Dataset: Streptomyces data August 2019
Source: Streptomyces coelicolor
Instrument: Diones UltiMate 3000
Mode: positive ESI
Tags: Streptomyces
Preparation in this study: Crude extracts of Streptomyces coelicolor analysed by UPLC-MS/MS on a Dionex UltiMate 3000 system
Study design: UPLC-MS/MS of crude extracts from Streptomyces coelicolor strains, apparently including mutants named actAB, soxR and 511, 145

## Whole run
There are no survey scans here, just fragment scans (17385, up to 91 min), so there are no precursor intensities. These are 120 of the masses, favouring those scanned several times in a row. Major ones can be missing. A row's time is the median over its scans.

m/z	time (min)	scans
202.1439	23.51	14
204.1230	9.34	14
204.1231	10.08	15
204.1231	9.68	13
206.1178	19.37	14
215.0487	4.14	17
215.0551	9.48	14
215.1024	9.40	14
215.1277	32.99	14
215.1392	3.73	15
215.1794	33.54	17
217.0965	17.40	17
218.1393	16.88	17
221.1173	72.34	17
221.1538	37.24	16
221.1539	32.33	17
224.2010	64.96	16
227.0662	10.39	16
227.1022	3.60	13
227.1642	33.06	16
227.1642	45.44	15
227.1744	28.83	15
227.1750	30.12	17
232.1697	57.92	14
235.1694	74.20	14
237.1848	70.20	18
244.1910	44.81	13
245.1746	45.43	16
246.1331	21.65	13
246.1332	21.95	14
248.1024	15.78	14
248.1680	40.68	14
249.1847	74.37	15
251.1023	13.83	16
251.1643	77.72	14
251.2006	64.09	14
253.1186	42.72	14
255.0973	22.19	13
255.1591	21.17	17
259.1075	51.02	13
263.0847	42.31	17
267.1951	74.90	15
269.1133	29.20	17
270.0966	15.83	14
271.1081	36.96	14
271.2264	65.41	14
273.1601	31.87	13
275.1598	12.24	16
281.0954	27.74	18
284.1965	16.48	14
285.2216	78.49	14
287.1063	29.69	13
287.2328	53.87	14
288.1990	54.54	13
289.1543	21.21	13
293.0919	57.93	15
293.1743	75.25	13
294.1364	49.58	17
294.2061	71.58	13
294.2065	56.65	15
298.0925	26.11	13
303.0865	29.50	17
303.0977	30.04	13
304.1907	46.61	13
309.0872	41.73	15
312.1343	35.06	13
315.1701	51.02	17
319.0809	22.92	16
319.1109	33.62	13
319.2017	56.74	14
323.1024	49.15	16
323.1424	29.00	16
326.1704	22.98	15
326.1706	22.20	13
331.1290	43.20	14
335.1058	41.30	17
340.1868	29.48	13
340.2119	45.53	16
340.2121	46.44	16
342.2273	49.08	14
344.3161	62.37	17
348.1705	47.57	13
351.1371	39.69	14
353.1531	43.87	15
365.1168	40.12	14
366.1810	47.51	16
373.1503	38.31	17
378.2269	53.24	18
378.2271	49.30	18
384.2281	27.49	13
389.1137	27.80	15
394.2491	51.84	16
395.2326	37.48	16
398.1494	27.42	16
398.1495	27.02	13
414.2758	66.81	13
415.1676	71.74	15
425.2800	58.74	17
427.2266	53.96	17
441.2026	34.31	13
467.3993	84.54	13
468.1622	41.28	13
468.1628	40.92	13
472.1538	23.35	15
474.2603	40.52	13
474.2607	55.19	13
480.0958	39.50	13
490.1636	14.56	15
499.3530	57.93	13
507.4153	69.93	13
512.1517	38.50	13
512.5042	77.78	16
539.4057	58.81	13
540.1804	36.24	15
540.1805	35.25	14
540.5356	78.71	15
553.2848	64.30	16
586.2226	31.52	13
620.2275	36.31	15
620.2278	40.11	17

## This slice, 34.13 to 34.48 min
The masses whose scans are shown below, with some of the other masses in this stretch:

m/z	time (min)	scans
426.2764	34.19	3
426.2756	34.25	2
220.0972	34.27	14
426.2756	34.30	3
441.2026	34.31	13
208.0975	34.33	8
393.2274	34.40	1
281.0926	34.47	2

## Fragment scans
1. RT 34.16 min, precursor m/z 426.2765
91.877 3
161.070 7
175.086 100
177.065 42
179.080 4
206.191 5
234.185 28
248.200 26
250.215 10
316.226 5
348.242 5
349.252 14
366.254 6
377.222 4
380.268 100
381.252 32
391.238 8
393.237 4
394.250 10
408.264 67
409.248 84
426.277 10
Ion formula C25H36N3O3+; adduct and structure open. Estimated probability 1.00.
Peak assignments:
- m/z 161.070 C9H9N2O+
- m/z 175.086 C10H11N2O+
- m/z 177.065 C9H9N2O2+
- m/z 179.080 C9H11N2O2+
- m/z 206.191 C14H24N+
- m/z 234.185 C15H24NO+ (loss of C10H12N2O2)
- m/z 248.200 C16H26NO+ (loss of C9H10N2O2)
- m/z 250.215 C16H28NO+ (loss of C9H8N2O2)
- m/z 316.226 C20H30NO2+ (loss of C5H6N2O)
- m/z 348.242 C23H30N3+ (loss of C2H6O3)
- m/z 366.254 C23H32N3O+ (loss of C2H4O2)
- m/z 377.222 C24H29N2O2+
- m/z 380.268 C24H34N3O+ (loss of CH2O2)
- m/z 381.252 C24H33N2O2+ (loss of CH3NO)
- m/z 391.238 C25H31N2O2+ (loss of H2O + NH3)
- m/z 394.250 C24H32N3O2+ (loss of CH4O)
- m/z 408.264 C25H34N3O2+ (loss of H2O)
- m/z 409.248 C25H33N2O3+ (loss of NH3)
- m/z 426.277 C25H36N3O3+ precursor

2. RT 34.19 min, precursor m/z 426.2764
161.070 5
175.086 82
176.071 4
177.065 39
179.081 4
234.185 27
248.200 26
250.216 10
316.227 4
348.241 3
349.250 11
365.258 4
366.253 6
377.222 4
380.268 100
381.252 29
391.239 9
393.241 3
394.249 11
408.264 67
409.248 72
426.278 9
Ion formula C25H36N3O3+; adduct and structure open. Estimated probability 1.00.
Peak assignments:
- m/z 161.070 C9H9N2O+
- m/z 175.086 C10H11N2O+
- m/z 177.065 C9H9N2O2+
- m/z 179.081 C9H11N2O2+
- m/z 234.185 C15H24NO+ (loss of C10H12N2O2)
- m/z 248.200 C16H26NO+ (loss of C9H10N2O2)
- m/z 250.216 C16H28NO+ (loss of C9H8N2O2)
- m/z 366.253 C23H32N3O+ (loss of C2H4O2)
- m/z 377.222 C24H29N2O2+
- m/z 380.268 C24H34N3O+ (loss of CH2O2)
- m/z 381.252 C24H33N2O2+ (loss of CH3NO)
- m/z 391.239 C25H31N2O2+ (loss of H2O + NH3)
- m/z 394.249 C24H32N3O2+ (loss of CH4O)
- m/z 408.264 C25H34N3O2+ (loss of H2O)
- m/z 409.248 C25H33N2O3+ (loss of NH3)
- m/z 426.278 C25H36N3O3+ precursor

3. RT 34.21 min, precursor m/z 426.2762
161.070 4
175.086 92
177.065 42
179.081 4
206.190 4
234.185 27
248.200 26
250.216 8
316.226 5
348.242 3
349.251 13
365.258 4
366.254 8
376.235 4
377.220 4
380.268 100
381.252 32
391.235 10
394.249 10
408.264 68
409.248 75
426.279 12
Ion formula C25H36N3O3+; adduct and structure open. Estimated probability 1.00.
Peak assignments:
- m/z 161.070 C9H9N2O+
- m/z 175.086 C10H11N2O+
- m/z 177.065 C9H9N2O2+
- m/z 206.190 C14H24N+
- m/z 234.185 C15H24NO+ (loss of C10H12N2O2)
- m/z 248.200 C16H26NO+ (loss of C9H10N2O2)
- m/z 250.216 C16H28NO+ (loss of C9H8N2O2)
- m/z 316.226 C20H30NO2+ (loss of C5H6N2O)
- m/z 365.258 C24H33N2O+ (loss of CH3NO2)
- m/z 366.254 C23H32N3O+ (loss of C2H4O2)
- m/z 380.268 C24H34N3O+ (loss of CH2O2)
- m/z 381.252 C24H33N2O2+ (loss of CH3NO)
- m/z 391.235 C25H31N2O2+ (loss of H2O + NH3)
- m/z 394.249 C24H32N3O2+ (loss of CH4O)
- m/z 408.264 C25H34N3O2+ (loss of H2O)
- m/z 409.248 C25H33N2O3+ (loss of NH3)
- m/z 426.279 C25H36N3O3+ precursor

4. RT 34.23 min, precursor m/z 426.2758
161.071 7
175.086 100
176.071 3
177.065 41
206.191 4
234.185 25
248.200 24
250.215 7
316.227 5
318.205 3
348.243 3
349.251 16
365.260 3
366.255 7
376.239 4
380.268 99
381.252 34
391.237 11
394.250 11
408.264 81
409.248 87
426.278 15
Ion formula C25H36N3O3+; adduct and structure open. Estimated probability 1.00.
Peak assignments:
- m/z 161.071 C9H9N2O+
- m/z 175.086 C10H11N2O+
- m/z 177.065 C9H9N2O2+
- m/z 234.185 C15H24NO+ (loss of C10H12N2O2)
- m/z 248.200 C16H26NO+ (loss of C9H10N2O2)
- m/z 250.215 C16H28NO+ (loss of C9H8N2O2)
- m/z 316.227 C20H30NO2+ (loss of C5H6N2O)
- m/z 366.255 C23H32N3O+ (loss of C2H4O2)
- m/z 380.268 C24H34N3O+ (loss of CH2O2)
- m/z 381.252 C24H33N2O2+ (loss of CH3NO)
- m/z 391.237 C25H31N2O2+ (loss of H2O + NH3)
- m/z 394.250 C24H32N3O2+ (loss of CH4O)
- m/z 408.264 C25H34N3O2+ (loss of H2O)
- m/z 409.248 C25H33N2O3+ (loss of NH3)
- m/z 426.278 C25H36N3O3+ precursor

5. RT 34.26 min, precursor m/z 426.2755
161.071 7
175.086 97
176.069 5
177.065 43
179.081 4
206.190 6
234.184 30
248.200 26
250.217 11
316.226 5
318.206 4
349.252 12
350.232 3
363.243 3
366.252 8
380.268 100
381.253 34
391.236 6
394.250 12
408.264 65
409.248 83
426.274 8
Ion formula C25H36N3O3+; adduct and structure open. Estimated probability 1.00.
Peak assignments:
- m/z 161.071 C9H9N2O+
- m/z 175.086 C10H11N2O+
- m/z 176.069 C10H10NO2+
- m/z 177.065 C9H9N2O2+
- m/z 179.081 C9H11N2O2+
- m/z 206.190 C14H24N+
- m/z 234.184 C15H24NO+ (loss of C10H12N2O2)
- m/z 248.200 C16H26NO+ (loss of C9H10N2O2)
- m/z 250.217 C16H28NO+ (loss of C9H8N2O2)
- m/z 316.226 C20H30NO2+ (loss of C5H6N2O)
- m/z 366.252 C23H32N3O+ (loss of C2H4O2)
- m/z 380.268 C24H34N3O+ (loss of CH2O2)
- m/z 381.253 C24H33N2O2+ (loss of CH3NO)
- m/z 391.236 C25H31N2O2+ (loss of H2O + NH3)
- m/z 394.250 C24H32N3O2+ (loss of CH4O)
- m/z 408.264 C25H34N3O2+ (loss of H2O)
- m/z 409.248 C25H33N2O3+ (loss of NH3)
- m/z 426.274 C25H36N3O3+ precursor

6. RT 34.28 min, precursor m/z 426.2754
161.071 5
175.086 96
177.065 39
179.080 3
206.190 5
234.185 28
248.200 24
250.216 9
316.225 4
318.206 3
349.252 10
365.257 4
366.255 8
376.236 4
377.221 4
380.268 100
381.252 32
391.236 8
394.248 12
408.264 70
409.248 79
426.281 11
Ion formula C25H36N3O3+; adduct and structure open. Estimated probability 1.00.
Peak assignments:
- m/z 161.071 C9H9N2O+
- m/z 175.086 C10H11N2O+
- m/z 177.065 C9H9N2O2+
- m/z 206.190 C14H24N+
- m/z 234.185 C15H24NO+ (loss of C10H12N2O2)
- m/z 248.200 C16H26NO+ (loss of C9H10N2O2)
- m/z 250.216 C16H28NO+ (loss of C9H8N2O2)
- m/z 365.257 C24H33N2O+ (loss of CH3NO2)
- m/z 366.255 C23H32N3O+ (loss of C2H4O2)
- m/z 377.221 C24H29N2O2+
- m/z 380.268 C24H34N3O+ (loss of CH2O2)
- m/z 381.252 C24H33N2O2+ (loss of CH3NO)
- m/z 391.236 C25H31N2O2+ (loss of H2O + NH3)
- m/z 394.248 C24H32N3O2+ (loss of CH4O)
- m/z 408.264 C25H34N3O2+ (loss of H2O)
- m/z 409.248 C25H33N2O3+ (loss of NH3)

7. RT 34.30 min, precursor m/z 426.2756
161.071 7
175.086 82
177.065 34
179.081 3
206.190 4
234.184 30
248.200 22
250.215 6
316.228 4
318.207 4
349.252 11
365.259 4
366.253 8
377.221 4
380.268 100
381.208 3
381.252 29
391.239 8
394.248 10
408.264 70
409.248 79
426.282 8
Ion formula C25H36N3O3+; adduct and structure open. Estimated probability 1.00.
Peak assignments:
- m/z 161.071 C9H9N2O+
- m/z 175.086 C10H11N2O+
- m/z 177.065 C9H9N2O2+
- m/z 234.184 C15H24NO+ (loss of C10H12N2O2)
- m/z 248.200 C16H26NO+ (loss of C9H10N2O2)
- m/z 250.215 C16H28NO+ (loss of C9H8N2O2)
- m/z 318.207 C19H28NO3+ (loss of C6H8N2)
- m/z 365.259 C24H33N2O+ (loss of CH3NO2)
- m/z 366.253 C23H32N3O+ (loss of C2H4O2)
- m/z 380.268 C24H34N3O+ (loss of CH2O2)
- m/z 381.252 C24H33N2O2+ (loss of CH3NO)
- m/z 391.239 C25H31N2O2+ (loss of H2O + NH3)
- m/z 394.248 C24H32N3O2+ (loss of CH4O)
- m/z 408.264 C25H34N3O2+ (loss of H2O)
- m/z 409.248 C25H33N2O3+ (loss of NH3)

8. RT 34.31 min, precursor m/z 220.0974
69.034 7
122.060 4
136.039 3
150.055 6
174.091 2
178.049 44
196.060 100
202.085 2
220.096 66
Ion formula probably C12H14NO3+.

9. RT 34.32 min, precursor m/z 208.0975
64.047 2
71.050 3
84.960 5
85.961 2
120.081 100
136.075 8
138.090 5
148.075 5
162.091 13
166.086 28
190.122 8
Likely N-acetylphenylalanine, CC(=O)NC(Cc1ccccc1)C(=O)O or a close isomer (C11H13NO3, [M+H]+). Estimated probability 0.75. Likely class: Carboxylic acids and derivatives.
Peak assignments:
- m/z 120.081 C8H10N+ (loss of C3H4O3)
- m/z 136.075 C8H10NO+ (loss of C3H4O2)
- m/z 138.090 C8H12NO+ (loss of C3H2O2)
- m/z 148.075 C9H10NO+ (loss of C2H4O2)
- m/z 162.091 C10H12NO+ (loss of CH2O2)
- m/z 166.086 C9H12NO2+ (loss of C2H2O)
Ranked candidates for C11H13NO3 [M+H]+:
- 0.46 N-acetylphenylalanine, CC(=O)NC(Cc1ccccc1)C(=O)O
- 0.54 not listed

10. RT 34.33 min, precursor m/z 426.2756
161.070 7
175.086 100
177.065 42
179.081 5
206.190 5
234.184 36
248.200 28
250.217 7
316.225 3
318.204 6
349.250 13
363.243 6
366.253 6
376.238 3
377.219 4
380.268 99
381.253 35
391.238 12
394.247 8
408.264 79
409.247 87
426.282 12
Ion formula C25H36N3O3+; adduct and structure open. Estimated probability 1.00.
Peak assignments:
- m/z 161.070 C9H9N2O+
- m/z 175.086 C10H11N2O+
- m/z 177.065 C9H9N2O2+
- m/z 179.081 C9H11N2O2+
- m/z 206.190 C14H24N+
- m/z 234.184 C15H24NO+ (loss of C10H12N2O2)
- m/z 248.200 C16H26NO+ (loss of C9H10N2O2)
- m/z 250.217 C16H28NO+ (loss of C9H8N2O2)
- m/z 318.204 C19H28NO3+ (loss of C6H8N2)
- m/z 363.243 C24H31N2O+ (loss of CH5NO2)
- m/z 366.253 C23H32N3O+ (loss of C2H4O2)
- m/z 380.268 C24H34N3O+ (loss of CH2O2)
- m/z 381.253 C24H33N2O2+ (loss of CH3NO)
- m/z 391.238 C25H31N2O2+ (loss of H2O + NH3)
- m/z 394.247 C24H32N3O2+ (loss of CH4O)
- m/z 408.264 C25H34N3O2+ (loss of H2O)
- m/z 409.247 C25H33N2O3+ (loss of NH3)

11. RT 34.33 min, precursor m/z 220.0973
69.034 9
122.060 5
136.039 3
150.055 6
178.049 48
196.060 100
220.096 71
Ion formula probably C12H14NO3+.

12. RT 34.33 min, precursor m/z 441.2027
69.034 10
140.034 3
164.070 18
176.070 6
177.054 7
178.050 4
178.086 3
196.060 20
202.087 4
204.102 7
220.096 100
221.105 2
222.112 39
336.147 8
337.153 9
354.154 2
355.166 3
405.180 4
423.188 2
Ion formula probably C24H29N2O6+. Estimated probability 0.75.
Peak assignments:
- m/z 69.034 C4H5O+
- m/z 164.070 C9H10NO2+
- m/z 176.070 C10H10NO2+
- m/z 177.054 C10H9O3+
- m/z 196.060 C9H10NO4+
- m/z 202.087 C12H12NO2+
- m/z 204.102 C12H14NO2+
- m/z 220.096 C12H14NO3+
- m/z 222.112 C12H16NO3+
- m/z 337.153 C20H21N2O3+ (loss of C4H8O3)

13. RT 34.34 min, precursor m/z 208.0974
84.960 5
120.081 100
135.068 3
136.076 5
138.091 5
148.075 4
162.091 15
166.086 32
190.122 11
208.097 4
Likely N-acetylphenylalanine, CC(=O)NC(Cc1ccccc1)C(=O)O or a close isomer (C11H13NO3, [M+H]+). Estimated probability 0.75.
Peak assignments:
- m/z 120.081 C8H10N+ (loss of C3H4O3)
- m/z 136.076 C8H10NO+ (loss of C3H4O2)
- m/z 138.091 C8H12NO+ (loss of C3H2O2)
- m/z 162.091 C10H12NO+ (loss of CH2O2)
- m/z 166.086 C9H12NO2+ (loss of C2H2O)
- m/z 208.097 C11H14NO3+ precursor
Ranked candidates for C11H13NO3 [M+H]+:
- 0.46 N-acetylphenylalanine, CC(=O)NC(Cc1ccccc1)C(=O)O
- 0.54 not listed

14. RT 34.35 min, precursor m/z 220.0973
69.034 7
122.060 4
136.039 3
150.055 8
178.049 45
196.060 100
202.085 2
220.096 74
Ion formula probably C12H14NO3+.

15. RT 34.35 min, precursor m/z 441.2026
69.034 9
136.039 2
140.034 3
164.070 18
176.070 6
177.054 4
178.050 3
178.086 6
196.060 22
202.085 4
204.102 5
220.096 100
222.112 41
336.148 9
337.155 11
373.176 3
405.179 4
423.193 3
Ion formula probably C24H29N2O6+. Estimated probability 0.75.
Peak assignments:
- m/z 69.034 C4H5O+
- m/z 164.070 C9H10NO2+
- m/z 176.070 C10H10NO2+
- m/z 177.054 C10H9O3+
- m/z 178.086 C10H12NO2+
- m/z 196.060 C9H10NO4+
- m/z 202.085 C12H12NO2+
- m/z 204.102 C12H14NO2+
- m/z 220.096 C12H14NO3+
- m/z 222.112 C12H16NO3+
- m/z 337.155 C20H21N2O3+ (loss of C4H8O3)
- m/z 405.179 C24H25N2O4+ (loss of 2 H2O)

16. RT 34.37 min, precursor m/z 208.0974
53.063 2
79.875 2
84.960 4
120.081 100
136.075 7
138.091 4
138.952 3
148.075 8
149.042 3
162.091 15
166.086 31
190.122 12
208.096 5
Likely N-acetylphenylalanine, CC(=O)NC(Cc1ccccc1)C(=O)O or a close isomer (C11H13NO3, [M+H]+). Estimated probability 0.74. Likely class: Carboxylic acids and derivatives.
Peak assignments:
- m/z 120.081 C8H10N+ (loss of C3H4O3)
- m/z 136.075 C8H10NO+ (loss of C3H4O2)
- m/z 148.075 C9H10NO+ (loss of C2H4O2)
- m/z 162.091 C10H12NO+ (loss of CH2O2)
- m/z 166.086 C9H12NO2+ (loss of C2H2O)
- m/z 208.096 C11H14NO3+ precursor
Ranked candidates for C11H13NO3 [M+H]+:
- 0.46 N-acetylphenylalanine, CC(=O)NC(Cc1ccccc1)C(=O)O
- 0.54 not listed

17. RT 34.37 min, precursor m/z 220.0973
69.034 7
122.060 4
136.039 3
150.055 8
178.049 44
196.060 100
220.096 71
Ion formula probably C12H14NO3+.

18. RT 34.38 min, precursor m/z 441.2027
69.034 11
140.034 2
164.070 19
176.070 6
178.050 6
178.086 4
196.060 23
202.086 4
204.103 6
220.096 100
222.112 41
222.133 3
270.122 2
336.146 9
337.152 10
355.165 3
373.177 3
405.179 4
Ion formula probably C24H29N2O6+. Estimated probability 0.75.
Peak assignments:
- m/z 69.034 C4H5O+
- m/z 164.070 C9H10NO2+
- m/z 176.070 C10H10NO2+
- m/z 178.050 C9H8NO3+
- m/z 196.060 C9H10NO4+
- m/z 202.086 C12H12NO2+
- m/z 204.103 C12H14NO2+
- m/z 220.096 C12H14NO3+
- m/z 222.112 C12H16NO3+
- m/z 337.152 C20H21N2O3+ (loss of C4H8O3)
- m/z 405.179 C24H25N2O4+ (loss of 2 H2O)

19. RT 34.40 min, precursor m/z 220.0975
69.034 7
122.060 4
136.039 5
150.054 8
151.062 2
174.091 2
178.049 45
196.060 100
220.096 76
Ion formula probably C12H14NO3+.

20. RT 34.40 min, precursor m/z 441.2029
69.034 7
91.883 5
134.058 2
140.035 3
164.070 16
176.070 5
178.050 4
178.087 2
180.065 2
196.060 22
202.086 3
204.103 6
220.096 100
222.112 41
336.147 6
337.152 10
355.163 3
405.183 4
Ion formula probably C24H29N2O6+. This scan alone may not settle the call. Estimated probability 0.74.
Peak assignments:
- m/z 69.034 C4H5O+
- m/z 164.070 C9H10NO2+
- m/z 176.070 C10H10NO2+
- m/z 196.060 C9H10NO4+
- m/z 204.103 C12H14NO2+
- m/z 220.096 C12H14NO3+
- m/z 222.112 C12H16NO3+
- m/z 337.152 C20H21N2O3+ (loss of C4H8O3)
- m/z 405.183 C24H25N2O4+ (loss of 2 H2O)

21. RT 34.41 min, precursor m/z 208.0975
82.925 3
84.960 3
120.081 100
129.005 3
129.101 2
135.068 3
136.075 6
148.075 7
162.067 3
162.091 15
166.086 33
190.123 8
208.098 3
Likely N-acetylphenylalanine, CC(=O)NC(Cc1ccccc1)C(=O)O or a close isomer (C11H13NO3, [M+H]+). Estimated probability 0.75. Likely class: Carboxylic acids and derivatives.
Peak assignments:
- m/z 120.081 C8H10N+ (loss of C3H4O3)
- m/z 136.075 C8H10NO+ (loss of C3H4O2)
- m/z 148.075 C9H10NO+ (loss of C2H4O2)
- m/z 162.091 C10H12NO+ (loss of CH2O2)
- m/z 166.086 C9H12NO2+ (loss of C2H2O)
- m/z 208.098 C11H14NO3+ precursor
Ranked candidates for C11H13NO3 [M+H]+:
- 0.46 N-acetylphenylalanine, CC(=O)NC(Cc1ccccc1)C(=O)O
- 0.54 not listed

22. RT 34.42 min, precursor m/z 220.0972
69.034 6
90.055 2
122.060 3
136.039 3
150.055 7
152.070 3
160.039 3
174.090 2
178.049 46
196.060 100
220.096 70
Ion formula probably C12H14NO3+.

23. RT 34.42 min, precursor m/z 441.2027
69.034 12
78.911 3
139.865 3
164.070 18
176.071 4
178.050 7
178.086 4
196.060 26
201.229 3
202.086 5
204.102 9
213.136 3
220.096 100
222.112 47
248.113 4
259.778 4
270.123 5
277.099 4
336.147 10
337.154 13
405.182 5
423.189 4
Ion formula probably C24H29N2O6+. Estimated probability 0.75.
Peak assignments:
- m/z 69.034 C4H5O+
- m/z 164.070 C9H10NO2+
- m/z 178.050 C9H8NO3+
- m/z 178.086 C10H12NO2+
- m/z 196.060 C9H10NO4+
- m/z 202.086 C12H12NO2+
- m/z 204.102 C12H14NO2+
- m/z 220.096 C12H14NO3+
- m/z 222.112 C12H16NO3+
- m/z 337.154 C20H21N2O3+ (loss of C4H8O3)
- m/z 405.182 C24H25N2O4+ (loss of 2 H2O)
- m/z 423.189 C24H27N2O5+ (loss of H2O)

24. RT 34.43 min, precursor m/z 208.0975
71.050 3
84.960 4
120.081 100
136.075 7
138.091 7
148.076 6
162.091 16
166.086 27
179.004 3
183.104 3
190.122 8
Likely N-acetylphenylalanine, CC(=O)NC(Cc1ccccc1)C(=O)O or a close isomer (C11H13NO3, [M+H]+). Estimated probability 0.75. Likely class: Carboxylic acids and derivatives.
Peak assignments:
- m/z 120.081 C8H10N+ (loss of C3H4O3)
- m/z 136.075 C8H10NO+ (loss of C3H4O2)
- m/z 138.091 C8H12NO+ (loss of C3H2O2)
- m/z 148.076 C9H10NO+ (loss of C2H4O2)
- m/z 162.091 C10H12NO+ (loss of CH2O2)
- m/z 166.086 C9H12NO2+ (loss of C2H2O)
Ranked candidates for C11H13NO3 [M+H]+:
- 0.46 N-acetylphenylalanine, CC(=O)NC(Cc1ccccc1)C(=O)O
- 0.54 not listed

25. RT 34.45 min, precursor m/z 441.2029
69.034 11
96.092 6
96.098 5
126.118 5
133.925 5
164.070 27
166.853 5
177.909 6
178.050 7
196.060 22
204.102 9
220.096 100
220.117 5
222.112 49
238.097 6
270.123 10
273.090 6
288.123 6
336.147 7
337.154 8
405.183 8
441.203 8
Ion formula probably C24H29N2O6+. This scan alone may not settle the call. Estimated probability 0.74.
Peak assignments:
- m/z 69.034 C4H5O+
- m/z 164.070 C9H10NO2+
- m/z 178.050 C9H8NO3+
- m/z 196.060 C9H10NO4+
- m/z 204.102 C12H14NO2+
- m/z 220.096 C12H14NO3+
- m/z 220.117 C9H18NO5+
- m/z 222.112 C12H16NO3+
- m/z 288.123 C16H18NO4+ (loss of C8H11NO2)
- m/z 337.154 C20H21N2O3+ (loss of C4H8O3)
- m/z 405.183 C24H25N2O4+ (loss of 2 H2O)
- m/z 441.203 C24H29N2O6+ precursor

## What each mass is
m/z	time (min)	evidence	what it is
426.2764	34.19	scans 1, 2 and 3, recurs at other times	C25H36N3O3+ (perhaps background, or a peak's tail)
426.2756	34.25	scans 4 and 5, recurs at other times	C25H36N3O3+ (perhaps background, or a peak's tail)
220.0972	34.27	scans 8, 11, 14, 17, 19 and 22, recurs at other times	tentatively C12H14NO3+ (perhaps background, or a peak's tail)
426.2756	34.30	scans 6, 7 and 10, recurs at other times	C25H36N3O3+ (perhaps background, or a peak's tail)
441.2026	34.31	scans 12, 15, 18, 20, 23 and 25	tentatively C24H29N2O6+
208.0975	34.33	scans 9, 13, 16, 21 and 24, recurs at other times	likely N-acetylphenylalanine or an isomer, C11H13NO3 [M+H]+ (perhaps background, or a peak's tail)
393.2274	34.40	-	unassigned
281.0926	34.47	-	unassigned